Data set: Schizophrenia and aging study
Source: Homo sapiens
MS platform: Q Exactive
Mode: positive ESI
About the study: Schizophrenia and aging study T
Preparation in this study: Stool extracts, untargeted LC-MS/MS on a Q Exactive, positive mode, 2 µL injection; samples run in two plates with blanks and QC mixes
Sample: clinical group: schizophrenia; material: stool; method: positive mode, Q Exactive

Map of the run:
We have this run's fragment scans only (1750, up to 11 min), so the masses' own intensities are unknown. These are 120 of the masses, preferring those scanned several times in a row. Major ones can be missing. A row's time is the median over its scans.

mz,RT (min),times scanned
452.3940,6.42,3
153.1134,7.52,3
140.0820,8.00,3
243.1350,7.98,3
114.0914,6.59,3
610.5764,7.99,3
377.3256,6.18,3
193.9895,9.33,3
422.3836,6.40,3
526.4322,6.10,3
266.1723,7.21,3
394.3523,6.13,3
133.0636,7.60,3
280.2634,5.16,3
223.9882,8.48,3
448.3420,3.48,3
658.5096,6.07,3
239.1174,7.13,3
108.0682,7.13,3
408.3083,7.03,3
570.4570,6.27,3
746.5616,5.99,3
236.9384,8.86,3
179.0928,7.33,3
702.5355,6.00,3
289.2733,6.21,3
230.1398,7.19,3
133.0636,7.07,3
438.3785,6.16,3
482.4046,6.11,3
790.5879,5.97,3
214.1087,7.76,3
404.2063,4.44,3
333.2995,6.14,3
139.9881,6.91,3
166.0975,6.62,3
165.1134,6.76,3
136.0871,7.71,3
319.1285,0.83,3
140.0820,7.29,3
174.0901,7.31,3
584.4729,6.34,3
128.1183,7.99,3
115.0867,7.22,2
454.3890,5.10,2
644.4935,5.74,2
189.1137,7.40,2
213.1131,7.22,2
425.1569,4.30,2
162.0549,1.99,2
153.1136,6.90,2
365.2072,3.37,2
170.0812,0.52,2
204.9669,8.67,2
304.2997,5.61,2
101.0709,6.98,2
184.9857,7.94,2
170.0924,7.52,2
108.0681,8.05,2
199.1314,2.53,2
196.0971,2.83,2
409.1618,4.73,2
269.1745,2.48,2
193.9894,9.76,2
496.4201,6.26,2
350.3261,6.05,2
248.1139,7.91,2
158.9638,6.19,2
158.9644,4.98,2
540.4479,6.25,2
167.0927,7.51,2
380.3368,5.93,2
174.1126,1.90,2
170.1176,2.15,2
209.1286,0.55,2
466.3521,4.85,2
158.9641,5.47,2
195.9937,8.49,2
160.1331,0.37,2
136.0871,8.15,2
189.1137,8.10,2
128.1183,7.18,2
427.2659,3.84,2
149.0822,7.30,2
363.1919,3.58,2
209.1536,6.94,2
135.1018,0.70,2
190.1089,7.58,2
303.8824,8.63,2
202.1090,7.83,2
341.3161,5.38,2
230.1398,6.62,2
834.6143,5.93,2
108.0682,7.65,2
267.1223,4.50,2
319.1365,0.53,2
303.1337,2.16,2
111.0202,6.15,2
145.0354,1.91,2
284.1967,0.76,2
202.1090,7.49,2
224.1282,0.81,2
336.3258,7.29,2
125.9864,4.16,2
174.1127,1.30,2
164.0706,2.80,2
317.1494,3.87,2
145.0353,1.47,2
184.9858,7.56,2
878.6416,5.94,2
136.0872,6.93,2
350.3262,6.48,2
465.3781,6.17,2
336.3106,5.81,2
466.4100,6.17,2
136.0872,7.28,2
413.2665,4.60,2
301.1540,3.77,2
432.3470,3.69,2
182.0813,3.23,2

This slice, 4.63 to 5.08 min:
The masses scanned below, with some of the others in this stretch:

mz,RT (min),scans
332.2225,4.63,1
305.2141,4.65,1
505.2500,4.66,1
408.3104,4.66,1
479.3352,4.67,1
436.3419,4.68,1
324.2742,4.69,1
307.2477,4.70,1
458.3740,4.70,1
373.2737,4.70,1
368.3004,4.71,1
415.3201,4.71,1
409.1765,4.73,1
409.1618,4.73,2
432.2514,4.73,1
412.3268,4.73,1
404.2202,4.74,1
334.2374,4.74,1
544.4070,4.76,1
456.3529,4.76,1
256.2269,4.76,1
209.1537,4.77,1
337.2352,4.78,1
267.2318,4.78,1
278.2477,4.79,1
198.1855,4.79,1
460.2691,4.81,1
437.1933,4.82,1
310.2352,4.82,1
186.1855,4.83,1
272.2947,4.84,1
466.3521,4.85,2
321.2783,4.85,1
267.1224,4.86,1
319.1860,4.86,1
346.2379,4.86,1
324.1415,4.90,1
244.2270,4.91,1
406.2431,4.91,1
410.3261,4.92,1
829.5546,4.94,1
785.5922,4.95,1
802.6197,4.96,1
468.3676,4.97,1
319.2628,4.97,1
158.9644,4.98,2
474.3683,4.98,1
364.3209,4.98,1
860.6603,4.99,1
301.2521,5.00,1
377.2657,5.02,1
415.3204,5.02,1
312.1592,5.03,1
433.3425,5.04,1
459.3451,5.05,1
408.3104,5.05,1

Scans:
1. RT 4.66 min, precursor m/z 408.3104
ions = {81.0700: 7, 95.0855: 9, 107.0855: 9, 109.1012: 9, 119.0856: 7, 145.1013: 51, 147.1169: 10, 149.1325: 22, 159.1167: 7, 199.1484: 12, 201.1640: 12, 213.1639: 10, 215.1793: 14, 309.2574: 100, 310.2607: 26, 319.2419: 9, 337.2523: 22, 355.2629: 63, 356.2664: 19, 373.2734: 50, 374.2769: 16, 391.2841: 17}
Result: Tentative: 12-Ketolithocholic acid (C24H38O4, [M+NH4]+), CC(CCC(=O)O)C1CCC2C3CCC4CC(O)CCC4(C)C3CC(=O)C12C, or a close isomer.
Annotated peaks:
- 81.0700 C6H9+
- 95.0855 C7H11+
- 107.0855 C8H11+
- 109.1012 C8H13+
- 119.0856 C9H11+
- 145.1013 C11H13+
- 147.1169 C11H15+
- 149.1325 C11H17+
- 159.1167 C12H15+
- 199.1484 C15H19+
- 201.1640 C15H21+
- 213.1639 C16H21+
- 215.1793 C16H23+
- 309.2574 C23H33+
- 337.2523 C24H33O+
- 355.2629 C24H35O2+ (loss of 2 H2O + NH3)
- 373.2734 C24H37O3+ (loss of H2O + NH3)
- 391.2841 C24H39O4+ (loss of NH3)

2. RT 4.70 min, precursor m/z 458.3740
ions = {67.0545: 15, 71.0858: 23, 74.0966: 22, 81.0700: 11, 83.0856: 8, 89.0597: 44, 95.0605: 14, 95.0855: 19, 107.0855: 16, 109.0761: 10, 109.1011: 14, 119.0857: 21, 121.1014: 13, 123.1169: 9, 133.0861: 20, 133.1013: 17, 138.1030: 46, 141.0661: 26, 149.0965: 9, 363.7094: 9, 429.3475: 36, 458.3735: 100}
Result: Small ions: 149.0965 C10H13O+, 141.0661 C6H9N2O2+, 138.1030 C7H12N3+, 133.1013 C10H13+, 133.0861 C6H13O3+, 123.1169 C9H15+, 121.1014 C9H13+, 119.0857 C9H11+, 109.1011 C8H13+, 109.0761 C6H9N2+, 107.0855 C8H11+, 95.0855 C7H11+, 95.0605 C5H7N2+, 89.0597 C4H9O2+, 83.0856 C6H11+, 81.0700 C6H9+, 74.0966 C4H12N+, 71.0858 C5H11+, 67.0545 C5H7+. No confident formula. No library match.

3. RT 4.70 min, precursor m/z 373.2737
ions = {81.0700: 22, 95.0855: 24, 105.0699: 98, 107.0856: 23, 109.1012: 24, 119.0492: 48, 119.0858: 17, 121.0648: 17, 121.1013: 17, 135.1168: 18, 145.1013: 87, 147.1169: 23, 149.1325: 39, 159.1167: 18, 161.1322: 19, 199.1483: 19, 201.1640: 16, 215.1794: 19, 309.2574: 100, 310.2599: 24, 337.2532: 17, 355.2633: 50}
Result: Comes out with scan 1, and together they fit one molecule, C24H38O4, as [M+NH4]+ there and [M+H-H2O]+ here. The ion is then C24H37O3+.
Annotated peaks:
- 81.0700 C6H9+
- 95.0855 C7H11+
- 105.0699 C8H9+
- 107.0856 C8H11+
- 109.1012 C8H13+
- 119.0492 C8H7O+
- 119.0858 C9H11+
- 121.0648 C8H9O+
- 121.1013 C9H13+
- 135.1168 C10H15+
- 145.1013 C11H13+
- 147.1169 C11H15+
- 149.1325 C11H17+
- 159.1167 C12H15+
- 161.1322 C12H17+
- 199.1483 C15H19+
- 201.1640 C15H21+
- 215.1794 C16H23+
- 309.2574 C23H33+ (loss of CH2O2 + H2O)
- 337.2532 C24H33O+ (loss of 2 H2O)
- 355.2633 C24H35O2+ (loss of H2O)

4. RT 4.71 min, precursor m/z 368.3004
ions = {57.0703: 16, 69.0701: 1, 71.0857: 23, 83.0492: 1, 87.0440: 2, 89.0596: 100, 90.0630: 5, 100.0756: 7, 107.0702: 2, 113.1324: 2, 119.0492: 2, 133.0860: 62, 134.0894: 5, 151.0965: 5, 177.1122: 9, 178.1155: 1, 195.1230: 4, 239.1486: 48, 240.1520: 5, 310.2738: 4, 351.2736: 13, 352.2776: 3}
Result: Likely formula C18H38O6 ([M+NH4]+, ion C18H42NO6+). (p = 0.97).
Ranked candidates for C18H38O6 [M+NH4]+:
- 3,6,9,12,15-Pentaoxatricosan-1-ol, CCCCCCCCOCCOCCOCCOCCOCCO (0.29)
- CCC(C)CCCCOCCOCCOCCOCCOCCO (0.11)
- something else (0.60)
Annotated peaks:
- 57.0703 C4H9+
- 71.0857 C5H11+
- 89.0596 C4H9O2+
- 133.0860 C6H13O3+
- 151.0965 C6H15O4+
- 177.1122 C8H17O4+
- 239.1486 C10H23O6+
- 351.2736 C18H39O6+ (loss of NH3)

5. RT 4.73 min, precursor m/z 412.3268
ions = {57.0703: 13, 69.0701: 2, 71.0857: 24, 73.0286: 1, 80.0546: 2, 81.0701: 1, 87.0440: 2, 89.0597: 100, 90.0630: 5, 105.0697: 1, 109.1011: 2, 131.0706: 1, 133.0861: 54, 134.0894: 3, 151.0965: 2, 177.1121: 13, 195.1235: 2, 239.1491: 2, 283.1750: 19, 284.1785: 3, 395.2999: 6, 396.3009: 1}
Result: Likely formula C20H42O7 ([M+NH4]+, ion C20H46NO7+). (p = 0.97).
Ranked candidates for C20H42O7 [M+NH4]+:
- CCCCCCCCOCCOCCOCCOCCOCCOCCO (0.47)
- CCCCC(CC)COCCOCCOCCOCCOCCOCCO (0.04)
- something else (0.49)
Annotated peaks:
- 57.0703 C4H9+
- 71.0857 C5H11+
- 89.0597 C4H9O2+
- 133.0861 C6H13O3+
- 177.1121 C8H17O4+
- 283.1750 C12H27O7+
- 395.2999 C20H43O7+ (loss of NH3)

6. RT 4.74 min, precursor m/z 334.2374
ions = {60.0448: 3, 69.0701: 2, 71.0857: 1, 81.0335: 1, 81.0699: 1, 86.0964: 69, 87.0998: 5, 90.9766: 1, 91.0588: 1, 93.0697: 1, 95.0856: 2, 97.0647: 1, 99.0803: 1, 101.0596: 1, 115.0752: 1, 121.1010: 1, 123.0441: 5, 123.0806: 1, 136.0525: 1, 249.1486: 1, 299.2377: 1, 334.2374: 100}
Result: Likely formula C20H31NO3 ([M+H]+, ion C20H32NO3+). (p = 0.93).
Ranked candidates for C20H31NO3 [M+H]+:
- O=C(CCCCCCCCc1ccc(O)c(O)c1)N1CCCCC1 (in silico) (0.22)
- something else (0.78)
Annotated peaks:
- 60.0448 C2H6NO+
- 86.0964 C5H12N+
- 123.0441 C7H7O2+
- 334.2374 C20H32NO3+ (precursor)

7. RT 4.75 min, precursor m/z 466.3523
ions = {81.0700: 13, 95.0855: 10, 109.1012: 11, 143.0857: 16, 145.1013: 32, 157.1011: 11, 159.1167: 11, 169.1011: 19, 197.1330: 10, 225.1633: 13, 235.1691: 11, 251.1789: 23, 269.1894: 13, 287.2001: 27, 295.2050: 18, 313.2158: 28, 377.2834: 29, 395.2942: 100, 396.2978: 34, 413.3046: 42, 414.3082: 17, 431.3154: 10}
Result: Likely formula C27H44O5 ([M+NH4]+, ion C27H48NO5+). (p = 0.97).
Ranked candidates for C27H44O5 [M+NH4]+:
- 3alpha,12alpha-Dihydroxy-7-oxo-5beta-cholestan-26-oic acid, CC(CCCC(C)C1CCC2C3C(=O)CC4CC(O)CCC4(C)C3CC(O)C12C)C(=O)O (0.15)
- CC1(C)CCC(C(C)(O)C2CCC3(O)C4=CCC5CC(O)C(O)CC5(C)C4CCC23C)O1 (0.04)
- something else (0.81)
Annotated peaks:
- 81.0700 C6H9+
- 95.0855 C7H11+
- 109.1012 C8H13+
- 143.0857 C11H11+
- 145.1013 C11H13+
- 157.1011 C12H13+
- 159.1167 C12H15+
- 169.1011 C13H13+
- 197.1330 C15H17+
- 225.1633 C17H21+
- 235.1691 C15H23O2+
- 251.1789 C19H23+
- 377.2834 C27H37O+
- 395.2942 C27H39O2+
- 413.3046 C27H41O3+ (loss of 2 H2O + NH3)
- 431.3154 C27H43O4+ (loss of H2O + NH3)

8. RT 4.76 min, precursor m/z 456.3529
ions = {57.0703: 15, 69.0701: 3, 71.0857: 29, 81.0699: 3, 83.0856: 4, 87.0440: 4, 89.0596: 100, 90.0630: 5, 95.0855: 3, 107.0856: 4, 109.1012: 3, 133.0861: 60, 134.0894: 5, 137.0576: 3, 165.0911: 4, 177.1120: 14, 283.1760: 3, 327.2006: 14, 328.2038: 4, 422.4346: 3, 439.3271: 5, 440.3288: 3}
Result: Likely formula C22H46O8 ([M+NH4]+, ion C22H50NO8+). (p = 0.97). Likely class: Organooxygen compounds.
Ranked candidates for C22H46O8 [M+NH4]+:
- CCCCCCCCOCCOCCOCCOCCOCCOCCOCCO (0.47)
- CCCCC(CC)COCCOCCOCCOCCOCCOCCOCCO (0.09)
- something else (0.44)
Annotated peaks:
- 57.0703 C4H9+
- 71.0857 C5H11+
- 89.0596 C4H9O2+
- 133.0861 C6H13O3+
- 165.0911 C10H13O2+
- 177.1120 C8H17O4+
- 327.2006 C14H31O8+
- 439.3271 C22H47O8+ (loss of NH3)

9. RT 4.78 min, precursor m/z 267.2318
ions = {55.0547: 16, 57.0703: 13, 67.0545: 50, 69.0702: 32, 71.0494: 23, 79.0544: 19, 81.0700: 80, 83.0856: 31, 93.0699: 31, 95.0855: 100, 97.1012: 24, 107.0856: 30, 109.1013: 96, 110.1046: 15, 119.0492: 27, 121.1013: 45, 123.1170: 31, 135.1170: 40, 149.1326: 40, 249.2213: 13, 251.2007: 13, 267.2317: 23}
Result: Ion formula C17H31O2+; adduct and structure open. (p = 1.00).
Annotated peaks:
- 55.0547 C4H7+
- 57.0703 C4H9+
- 67.0545 C5H7+
- 69.0702 C5H9+
- 71.0494 C4H7O+
- 79.0544 C6H7+
- 81.0700 C6H9+
- 83.0856 C6H11+
- 93.0699 C7H9+
- 95.0855 C7H11+
- 97.1012 C7H13+
- 107.0856 C8H11+
- 109.1013 C8H13+
- 121.1013 C9H13+
- 123.1170 C9H15+
- 135.1170 C10H15+
- 149.1326 C11H17+
- 249.2213 C17H29O+ (loss of H2O)
- 251.2007 C16H27O2+ (loss of CH4)
- 267.2317 C17H31O2+ (precursor)

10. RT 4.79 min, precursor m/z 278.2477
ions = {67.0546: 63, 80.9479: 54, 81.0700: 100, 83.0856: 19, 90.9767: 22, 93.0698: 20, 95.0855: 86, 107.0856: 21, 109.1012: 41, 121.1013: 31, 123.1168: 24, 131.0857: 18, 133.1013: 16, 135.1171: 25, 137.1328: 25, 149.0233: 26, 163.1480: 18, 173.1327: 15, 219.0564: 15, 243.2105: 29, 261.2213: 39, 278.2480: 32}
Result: Ion formula C18H32NO+; adduct and structure open. (p = 0.98).
Annotated peaks:
- 67.0546 C5H7+
- 81.0700 C6H9+
- 83.0856 C6H11+
- 93.0698 C7H9+
- 95.0855 C7H11+
- 107.0856 C8H11+
- 109.1012 C8H13+
- 121.1013 C9H13+
- 123.1168 C9H15+
- 131.0857 C10H11+
- 133.1013 C10H13+
- 135.1171 C10H15+
- 137.1328 C10H17+
- 163.1480 C12H19+
- 243.2105 C18H27+ (loss of H2O + NH3)
- 261.2213 C18H29O+ (loss of NH3)
- 278.2480 C18H32NO+ (precursor)

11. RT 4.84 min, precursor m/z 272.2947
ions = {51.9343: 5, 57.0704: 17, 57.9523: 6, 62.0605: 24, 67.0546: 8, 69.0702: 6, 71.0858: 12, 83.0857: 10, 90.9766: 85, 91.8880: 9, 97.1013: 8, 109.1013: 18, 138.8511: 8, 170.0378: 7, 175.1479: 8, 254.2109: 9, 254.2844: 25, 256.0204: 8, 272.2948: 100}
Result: Best ion formula, uncertain: C17H38NO+. (p = 0.61).
Annotated peaks:
- 57.0704 C4H9+
- 62.0605 C2H8NO+
- 67.0546 C5H7+
- 69.0702 C5H9+
- 71.0858 C5H11+
- 83.0857 C6H11+
- 97.1013 C7H13+
- 109.1013 C8H13+
- 254.2844 C17H36N+ (loss of H2O)
- 272.2948 C17H38NO+ (precursor)

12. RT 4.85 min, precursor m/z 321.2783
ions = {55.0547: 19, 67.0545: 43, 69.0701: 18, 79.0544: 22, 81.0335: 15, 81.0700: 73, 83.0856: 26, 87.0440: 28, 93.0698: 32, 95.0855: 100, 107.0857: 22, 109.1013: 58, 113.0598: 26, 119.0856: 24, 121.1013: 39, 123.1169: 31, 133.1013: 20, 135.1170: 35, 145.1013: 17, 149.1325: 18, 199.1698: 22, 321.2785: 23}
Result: Ion formula C21H37O2+; adduct and structure open. (p = 1.00).
Annotated peaks:
- 55.0547 C4H7+
- 67.0545 C5H7+
- 69.0701 C5H9+
- 79.0544 C6H7+
- 81.0335 C5H5O+
- 81.0700 C6H9+
- 83.0856 C6H11+
- 87.0440 C4H7O2+
- 93.0698 C7H9+
- 95.0855 C7H11+
- 107.0857 C8H11+
- 109.1013 C8H13+
- 113.0598 C6H9O2+
- 119.0856 C9H11+
- 121.1013 C9H13+
- 123.1169 C9H15+
- 133.1013 C10H13+
- 135.1170 C10H15+
- 145.1013 C11H13+
- 149.1325 C11H17+
- 199.1698 C12H23O2+
- 321.2785 C21H37O2+ (precursor)

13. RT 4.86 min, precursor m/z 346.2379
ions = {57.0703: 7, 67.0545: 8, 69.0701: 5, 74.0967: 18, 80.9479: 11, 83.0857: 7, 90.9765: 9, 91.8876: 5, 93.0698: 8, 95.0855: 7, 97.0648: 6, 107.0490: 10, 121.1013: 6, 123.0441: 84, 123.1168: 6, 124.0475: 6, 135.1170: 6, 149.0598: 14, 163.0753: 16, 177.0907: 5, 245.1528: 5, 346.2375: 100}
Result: Likely formula C21H31NO3 ([M+H]+, ion C21H32NO3+). (p = 0.93).
Ranked candidates for C21H31NO3 [M+H]+:
- CC(C)CNC(=O)C=CC=CCCCCCCc1ccc(O)c(O)c1 (in silico) (0.21)
- something else (0.79)
Annotated peaks:
- 57.0703 C4H9+
- 67.0545 C5H7+
- 69.0701 C5H9+
- 74.0967 C4H12N+
- 83.0857 C6H11+
- 93.0698 C7H9+
- 95.0855 C7H11+
- 97.0648 C6H9O+
- 107.0490 C7H7O+
- 121.1013 C9H13+
- 123.0441 C7H7O2+
- 123.1168 C9H15+
- 135.1170 C10H15+
- 149.0598 C9H9O2+
- 163.0753 C10H11O2+
- 177.0907 C11H13O2+
- 245.1528 C16H21O2+
- 346.2375 C21H32NO3+ (precursor)

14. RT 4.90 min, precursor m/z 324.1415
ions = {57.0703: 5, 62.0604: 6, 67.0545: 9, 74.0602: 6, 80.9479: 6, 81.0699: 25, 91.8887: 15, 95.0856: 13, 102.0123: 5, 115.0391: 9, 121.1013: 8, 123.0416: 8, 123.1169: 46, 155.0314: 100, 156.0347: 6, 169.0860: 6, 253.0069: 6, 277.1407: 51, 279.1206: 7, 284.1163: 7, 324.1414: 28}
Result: Likely formula C14H23NO6 ([M+Na]+, ion C14H23NNaO6+). (p = 0.93).
Annotated peaks:
- 57.0703 C4H9+
- 62.0604 C2H8NO+
- 67.0545 C5H7+
- 74.0602 C3H8NO+
- 81.0699 C6H9+
- 95.0856 C7H11+
- 115.0391 C5H7O3+
- 121.1013 C9H13+
- 123.0416 C5H8NaO2+
- 123.1169 C9H15+
- 155.0314 C5H8NaO4+
- 169.0860 C9H13O3+
- 279.1206 C13H20NaO5+ (loss of CH3NO)
- 324.1414 C14H23NNaO6+ (precursor)

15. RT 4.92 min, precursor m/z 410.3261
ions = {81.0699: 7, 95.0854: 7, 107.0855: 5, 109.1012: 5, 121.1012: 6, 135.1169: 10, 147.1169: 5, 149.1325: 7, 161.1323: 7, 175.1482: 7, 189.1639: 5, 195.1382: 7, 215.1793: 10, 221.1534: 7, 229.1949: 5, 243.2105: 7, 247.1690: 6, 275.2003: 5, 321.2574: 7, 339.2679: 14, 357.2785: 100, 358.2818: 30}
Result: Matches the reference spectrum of Deoxycholic acid. Formula C24H40O4, ion [M+NH4]+, structure CC12CCC(O)CC1CCC1C2CC(O)C2(C)C(C(C)CCC(=O)O)CCC12. The isomer ChenoDeoxyCholic acid (CC(CCC(=O)O)C1CCC2C3C(O)CC4CC(O)CCC4(C)C3CCC12C) fits about as well.
Annotated peaks:
- 81.0699 C6H9+
- 95.0854 C7H11+
- 107.0855 C8H11+
- 109.1012 C8H13+
- 121.1012 C9H13+
- 135.1169 C10H15+
- 147.1169 C11H15+
- 149.1325 C11H17+
- 161.1323 C12H17+
- 175.1482 C13H19+
- 189.1639 C14H21+
- 195.1382 C12H19O2+
- 215.1793 C16H23+
- 221.1534 C14H21O2+
- 321.2574 C24H33+
- 339.2679 C24H35O+
- 357.2785 C24H37O2+ (loss of 2 H2O + NH3)

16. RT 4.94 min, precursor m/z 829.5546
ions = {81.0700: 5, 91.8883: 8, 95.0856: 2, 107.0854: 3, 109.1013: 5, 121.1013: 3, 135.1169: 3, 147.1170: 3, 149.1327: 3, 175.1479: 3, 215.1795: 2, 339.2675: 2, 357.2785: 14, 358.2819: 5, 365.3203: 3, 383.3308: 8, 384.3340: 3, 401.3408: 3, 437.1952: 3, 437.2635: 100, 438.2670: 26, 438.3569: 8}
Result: Small ions: 109.1013 C8H13+, 81.0700 C6H9+. No confident formula. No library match.

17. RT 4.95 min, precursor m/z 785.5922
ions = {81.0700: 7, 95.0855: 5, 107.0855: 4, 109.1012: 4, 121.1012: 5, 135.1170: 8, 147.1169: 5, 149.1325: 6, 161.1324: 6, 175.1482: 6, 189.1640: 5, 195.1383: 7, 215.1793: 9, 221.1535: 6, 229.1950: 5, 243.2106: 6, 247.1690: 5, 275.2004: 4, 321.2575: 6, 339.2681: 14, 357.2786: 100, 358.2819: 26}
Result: Comes out with scan 15, and the two masses fit one molecule, C24H40O4, as [M+NH4]+ there and [2M+H]+ here. So this ion is probably C48H81O8+.
Annotated peaks:
- 81.0700 C6H9+
- 95.0855 C7H11+
- 107.0855 C8H11+
- 121.1012 C9H13+
- 135.1170 C10H15+
- 147.1169 C11H15+
- 149.1325 C11H17+
- 161.1324 C12H17+
- 175.1482 C13H19+
- 189.1640 C14H21+
- 195.1383 C12H19O2+
- 215.1793 C16H23+
- 221.1535 C14H21O2+
- 229.1950 C17H25+
- 243.2106 C18H27+
- 247.1690 C16H23O2+
- 321.2575 C24H33+
- 339.2681 C24H35O+
- 357.2786 C24H37O2+

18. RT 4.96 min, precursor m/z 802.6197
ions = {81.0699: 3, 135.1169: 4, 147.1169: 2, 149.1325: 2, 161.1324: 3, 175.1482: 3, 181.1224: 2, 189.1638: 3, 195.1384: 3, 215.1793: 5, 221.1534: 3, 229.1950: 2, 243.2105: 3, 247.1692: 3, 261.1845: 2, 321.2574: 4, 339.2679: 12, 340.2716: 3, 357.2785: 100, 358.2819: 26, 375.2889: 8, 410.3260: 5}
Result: Appears at about the same time as scan 15, and together they fit one molecule, C24H40O4, as [M+NH4]+ there and [2M+NH4]+ here. The ion is then C48H84NO8+.
Annotated peaks:
- 215.1793 C16H23+
- 339.2679 C24H35O+
- 357.2785 C24H37O2+
- 375.2889 C24H39O3+
- 410.3260 C24H44NO4+

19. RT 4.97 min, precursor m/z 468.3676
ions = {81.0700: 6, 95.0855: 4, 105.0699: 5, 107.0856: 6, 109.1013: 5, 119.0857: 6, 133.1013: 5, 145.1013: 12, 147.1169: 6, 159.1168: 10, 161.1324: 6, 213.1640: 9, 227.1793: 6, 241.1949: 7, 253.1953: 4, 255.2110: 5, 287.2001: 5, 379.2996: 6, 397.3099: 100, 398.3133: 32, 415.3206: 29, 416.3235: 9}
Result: Neutral formula C27H46O5 ([M+NH4]+); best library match trihydroxycholestanoic acid, SMILES CC(CCCC(C)C1CCC2C3C(O)CC4CC(O)CCC4(C)C3CC(O)C12C)C(=O)O. Regioisomers cannot be ruled out by MS2.
Annotated peaks:
- 81.0700 C6H9+
- 95.0855 C7H11+
- 105.0699 C8H9+
- 107.0856 C8H11+
- 109.1013 C8H13+
- 119.0857 C9H11+
- 133.1013 C10H13+
- 145.1013 C11H13+
- 147.1169 C11H15+
- 159.1168 C12H15+
- 161.1324 C12H17+
- 213.1640 C16H21+
- 227.1793 C17H23+
- 241.1949 C18H25+
- 253.1953 C19H25+
- 255.2110 C19H27+
- 379.2996 C27H39O+
- 397.3099 C27H41O2+
- 415.3206 C27H43O3+ (loss of 2 H2O + NH3)

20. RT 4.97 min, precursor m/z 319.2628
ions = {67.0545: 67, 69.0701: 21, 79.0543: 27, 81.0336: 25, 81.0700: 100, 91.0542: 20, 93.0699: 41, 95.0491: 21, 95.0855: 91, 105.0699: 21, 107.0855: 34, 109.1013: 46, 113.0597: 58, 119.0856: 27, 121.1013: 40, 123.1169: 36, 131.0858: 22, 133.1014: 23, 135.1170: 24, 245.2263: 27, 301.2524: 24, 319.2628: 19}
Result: Ion formula C21H35O2+; adduct and structure open. (p = 1.00).
Annotated peaks:
- 67.0545 C5H7+
- 69.0701 C5H9+
- 79.0543 C6H7+
- 81.0336 C5H5O+
- 81.0700 C6H9+
- 91.0542 C7H7+
- 93.0699 C7H9+
- 95.0491 C6H7O+
- 95.0855 C7H11+
- 105.0699 C8H9+
- 107.0855 C8H11+
- 109.1013 C8H13+
- 113.0597 C6H9O2+
- 119.0856 C9H11+
- 121.1013 C9H13+
- 123.1169 C9H15+
- 131.0858 C10H11+
- 133.1014 C10H13+
- 135.1170 C10H15+
- 245.2263 C18H29+ (loss of C3H6O2)
- 301.2524 C21H33O+ (loss of H2O)
- 319.2628 C21H35O2+ (precursor)

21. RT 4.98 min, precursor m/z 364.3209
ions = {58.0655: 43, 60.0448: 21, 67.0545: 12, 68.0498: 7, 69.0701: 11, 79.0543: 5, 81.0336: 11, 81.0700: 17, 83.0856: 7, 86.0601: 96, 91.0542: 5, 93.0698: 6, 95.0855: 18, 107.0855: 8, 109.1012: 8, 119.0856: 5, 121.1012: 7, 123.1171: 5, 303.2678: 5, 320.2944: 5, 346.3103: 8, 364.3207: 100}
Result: Ion formula C23H42NO2+; adduct and structure open. (p = 0.99).
Annotated peaks:
- 58.0655 C3H8N+
- 60.0448 C2H6NO+
- 67.0545 C5H7+
- 68.0498 C4H6N+
- 69.0701 C5H9+
- 79.0543 C6H7+
- 81.0336 C5H5O+
- 81.0700 C6H9+
- 83.0856 C6H11+
- 86.0601 C4H8NO+
- 91.0542 C7H7+
- 93.0698 C7H9+
- 95.0855 C7H11+
- 107.0855 C8H11+
- 109.1012 C8H13+
- 119.0856 C9H11+
- 121.1012 C9H13+
- 123.1171 C9H15+
- 303.2678 C21H35O+ (loss of C2H7NO)
- 320.2944 C21H38NO+ (loss of C2H4O)
- 346.3103 C23H40NO+ (loss of H2O)
- 364.3207 C23H42NO2+ (precursor)

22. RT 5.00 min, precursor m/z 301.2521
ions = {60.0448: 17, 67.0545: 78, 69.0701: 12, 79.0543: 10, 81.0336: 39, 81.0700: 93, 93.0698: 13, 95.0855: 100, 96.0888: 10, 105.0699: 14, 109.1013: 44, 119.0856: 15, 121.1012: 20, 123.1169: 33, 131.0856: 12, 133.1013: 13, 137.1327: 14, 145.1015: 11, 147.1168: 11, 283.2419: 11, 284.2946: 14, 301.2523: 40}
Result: Ion formula C21H33O+; adduct and structure open. (p = 0.99).
Annotated peaks:
- 67.0545 C5H7+
- 69.0701 C5H9+
- 79.0543 C6H7+
- 81.0336 C5H5O+
- 81.0700 C6H9+
- 93.0698 C7H9+
- 95.0855 C7H11+
- 105.0699 C8H9+
- 109.1013 C8H13+
- 119.0856 C9H11+
- 121.1012 C9H13+
- 123.1169 C9H15+
- 131.0856 C10H11+
- 133.1013 C10H13+
- 137.1327 C10H17+
- 145.1015 C11H13+
- 147.1168 C11H15+
- 283.2419 C21H31+ (loss of H2O)
- 301.2523 C21H33O+ (precursor)

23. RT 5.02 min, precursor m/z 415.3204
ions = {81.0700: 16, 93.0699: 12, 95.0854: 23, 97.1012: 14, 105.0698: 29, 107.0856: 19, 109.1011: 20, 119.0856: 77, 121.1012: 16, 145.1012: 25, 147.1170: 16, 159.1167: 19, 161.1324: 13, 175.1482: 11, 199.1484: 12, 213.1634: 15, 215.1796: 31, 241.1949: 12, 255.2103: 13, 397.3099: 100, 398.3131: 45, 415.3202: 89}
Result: Appears at about the same time as scan 19, and the two masses fit one molecule, C27H46O5, as [M+NH4]+ there and [M+H-2H2O]+ here. [M+H-2H2O]+ of C27H46O5; a weak lead is trihydroxycholestanoic acid, CC(CCCC(C)C1CCC2C3C(O)CC4CC(O)CCC4(C)C3CC(O)C12C)C(=O)O or something close to it. (p = 0.63).
Ranked candidates for C27H46O5 [M+H-2H2O]+:
- trihydroxycholestanoic acid, CC(CCCC(C)C1CCC2C3C(O)CC4CC(O)CCC4(C)C3CC(O)C12C)C(=O)O (0.12)
- CCC1C(O)C2C(CC(O)C3(C)C(C(C)CC(C)C(=O)O)CCC23)C2(C)CCC(O)CC12 (0.03)
- something else (0.85)
Annotated peaks:
- 81.0700 C6H9+
- 93.0699 C7H9+
- 95.0854 C7H11+
- 97.1012 C7H13+
- 105.0698 C8H9+
- 107.0856 C8H11+
- 109.1011 C8H13+
- 119.0856 C9H11+
- 121.1012 C9H13+
- 145.1012 C11H13+
- 147.1170 C11H15+
- 159.1167 C12H15+
- 161.1324 C12H17+
- 175.1482 C13H19+
- 199.1484 C15H19+
- 213.1634 C16H21+
- 215.1796 C16H23+
- 241.1949 C18H25+
- 255.2103 C19H27+
- 397.3099 C27H41O2+ (loss of H2O)
- 415.3202 C27H43O3+ (precursor)

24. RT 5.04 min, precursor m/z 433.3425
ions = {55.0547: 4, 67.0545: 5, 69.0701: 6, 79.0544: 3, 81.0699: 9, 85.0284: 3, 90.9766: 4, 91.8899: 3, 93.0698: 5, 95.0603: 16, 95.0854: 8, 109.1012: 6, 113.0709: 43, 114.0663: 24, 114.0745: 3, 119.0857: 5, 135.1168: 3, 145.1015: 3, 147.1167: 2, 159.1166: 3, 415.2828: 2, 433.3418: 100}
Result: Small ions: 159.1166 C12H15+, 147.1167 C11H15+, 145.1015 C11H13+, 135.1168 C10H15+, 119.0857 C9H11+, 114.0663 C4H8N3O+, 113.0709 C5H9N2O+, 109.1012 C8H13+, 95.0854 C7H11+, 95.0603 C5H7N2+, 93.0698 C7H9+, 85.0284 C4H5O2+, 81.0699 C6H9+, 79.0544 C6H7+, 69.0701 C5H9+, 67.0545 C5H7+, 55.0547 C4H7+. No confident formula. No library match.

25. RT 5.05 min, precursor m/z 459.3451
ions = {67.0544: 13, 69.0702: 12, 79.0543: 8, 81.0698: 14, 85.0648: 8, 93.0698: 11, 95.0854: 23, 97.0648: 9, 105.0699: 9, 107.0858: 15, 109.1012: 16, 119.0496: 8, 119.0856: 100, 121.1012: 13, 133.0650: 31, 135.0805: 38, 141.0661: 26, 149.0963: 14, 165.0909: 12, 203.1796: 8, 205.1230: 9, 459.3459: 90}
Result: Small ions: 149.0963 C10H13O+, 141.0661 C6H9N2O2+, 135.0805 C9H11O+, 121.1012 C9H13+, 119.0856 C9H11+, 109.1012 C8H13+, 107.0858 C8H11+, 105.0699 C8H9+, 97.0648 C6H9O+, 95.0854 C7H11+, 93.0698 C7H9+, 85.0648 C5H9O+, 81.0698 C6H9+, 79.0543 C6H7+, 69.0702 C5H9+, 67.0544 C5H7+. No confident formula. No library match.

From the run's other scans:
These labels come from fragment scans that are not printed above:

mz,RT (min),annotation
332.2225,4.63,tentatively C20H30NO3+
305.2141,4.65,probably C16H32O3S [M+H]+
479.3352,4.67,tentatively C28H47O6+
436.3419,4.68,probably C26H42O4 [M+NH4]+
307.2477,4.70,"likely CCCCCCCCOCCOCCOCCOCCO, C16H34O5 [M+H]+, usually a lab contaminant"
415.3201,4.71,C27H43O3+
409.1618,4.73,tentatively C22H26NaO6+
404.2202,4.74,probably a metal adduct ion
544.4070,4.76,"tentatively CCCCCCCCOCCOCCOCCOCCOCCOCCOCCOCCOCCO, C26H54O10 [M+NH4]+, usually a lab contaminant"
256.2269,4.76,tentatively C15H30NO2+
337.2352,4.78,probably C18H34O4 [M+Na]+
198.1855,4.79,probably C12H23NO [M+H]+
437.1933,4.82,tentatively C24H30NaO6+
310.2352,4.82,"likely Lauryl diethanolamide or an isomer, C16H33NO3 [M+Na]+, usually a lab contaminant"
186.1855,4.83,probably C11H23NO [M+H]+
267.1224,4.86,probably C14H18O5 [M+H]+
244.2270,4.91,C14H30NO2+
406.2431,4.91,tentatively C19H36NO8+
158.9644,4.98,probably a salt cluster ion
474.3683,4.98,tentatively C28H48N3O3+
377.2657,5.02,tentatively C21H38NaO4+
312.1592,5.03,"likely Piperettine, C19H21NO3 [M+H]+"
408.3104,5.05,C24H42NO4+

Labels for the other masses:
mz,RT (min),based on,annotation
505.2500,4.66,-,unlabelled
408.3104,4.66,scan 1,"tentatively 12-Ketolithocholic acid or an isomer, C24H38O4 [M+NH4]+"
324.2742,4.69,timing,"probably [M+NH4]+ of the molecule that gives 307.2477 (likely CCCCCCCCOCCOCCOCCOCCO), usually a lab contaminant"
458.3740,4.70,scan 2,unlabelled
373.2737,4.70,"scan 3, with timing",probably [M+H-H2O]+ of the molecule that gives 408.3104 (tentatively 12-Ketolithocholic acid or an isomer)
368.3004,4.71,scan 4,"probably C18H38O6 [M+NH4]+, in a PEG-type series, so probably a contaminant"
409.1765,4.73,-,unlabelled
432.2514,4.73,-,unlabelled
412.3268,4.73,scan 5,"probably C20H42O7 [M+NH4]+, in a PEG-type series, so probably a contaminant"
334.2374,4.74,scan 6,probably C20H31NO3 [M+H]+
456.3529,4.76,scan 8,"probably C22H46O8 [M+NH4]+, in a PEG-type series, so probably a contaminant"
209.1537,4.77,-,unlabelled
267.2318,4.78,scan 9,C17H31O2+
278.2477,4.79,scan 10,C18H32NO+
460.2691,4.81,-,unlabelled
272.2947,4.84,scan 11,tentatively C17H38NO+
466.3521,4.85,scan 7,probably C27H44O5 [M+NH4]+
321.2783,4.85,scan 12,C21H37O2+
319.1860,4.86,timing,probably [M+NH4]+ of the molecule that gives 324.1415 (C14H23NO6)
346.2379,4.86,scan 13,probably C21H31NO3 [M+H]+
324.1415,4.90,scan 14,probably C14H23NO6 [M+Na]+
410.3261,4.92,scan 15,"putatively Deoxycholic acid or an isomer, C24H40O4 [M+NH4]+"
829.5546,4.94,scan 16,unlabelled
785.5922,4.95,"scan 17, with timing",probably [2M+H]+ of the molecule that gives 410.3261 (putatively Deoxycholic acid or an isomer)
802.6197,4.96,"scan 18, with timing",probably [2M+NH4]+ of the molecule that gives 410.3261 (putatively Deoxycholic acid or an isomer)
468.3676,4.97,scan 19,"putatively trihydroxycholestanoic acid, C27H46O5 [M+NH4]+"
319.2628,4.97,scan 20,C21H35O2+
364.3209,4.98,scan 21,C23H42NO2+
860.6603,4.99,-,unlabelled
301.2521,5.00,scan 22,C21H33O+
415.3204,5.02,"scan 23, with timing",probably [M+H-2H2O]+ of the molecule that gives 468.3676 (putatively trihydroxycholestanoic acid)
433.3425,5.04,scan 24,unlabelled
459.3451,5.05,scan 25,unlabelled

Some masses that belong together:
- At 4.66 min, 2 masses probably come from one molecule, tentatively 12-Ketolithocholic acid or an isomer (C24H38O4): 408.3104 [M+NH4]+ and 373.2737 [M+H-H2O]+.
- At 4.70 min, 2 masses probably come from one molecule, likely CCCCCCCCOCCOCCOCCOCCO (C16H34O5), usually a lab contaminant: 307.2477 [M+H]+ and 324.2742 [M+NH4]+.
- At 4.90 min, 2 masses probably come from one molecule, C14H23NO6: 324.1415 [M+Na]+ and 319.1860 [M+NH4]+.
- At 4.92 min, 3 masses probably come from one molecule, putatively Deoxycholic acid or an isomer (C24H40O4): 410.3261 [M+NH4]+, 785.5922 [2M+H]+ and 802.6197 [2M+NH4]+.
- At 4.97 min, 2 masses probably come from one molecule, putatively trihydroxycholestanoic acid (C27H46O5): 468.3676 [M+NH4]+ and 415.3204 [M+H-2H2O]+.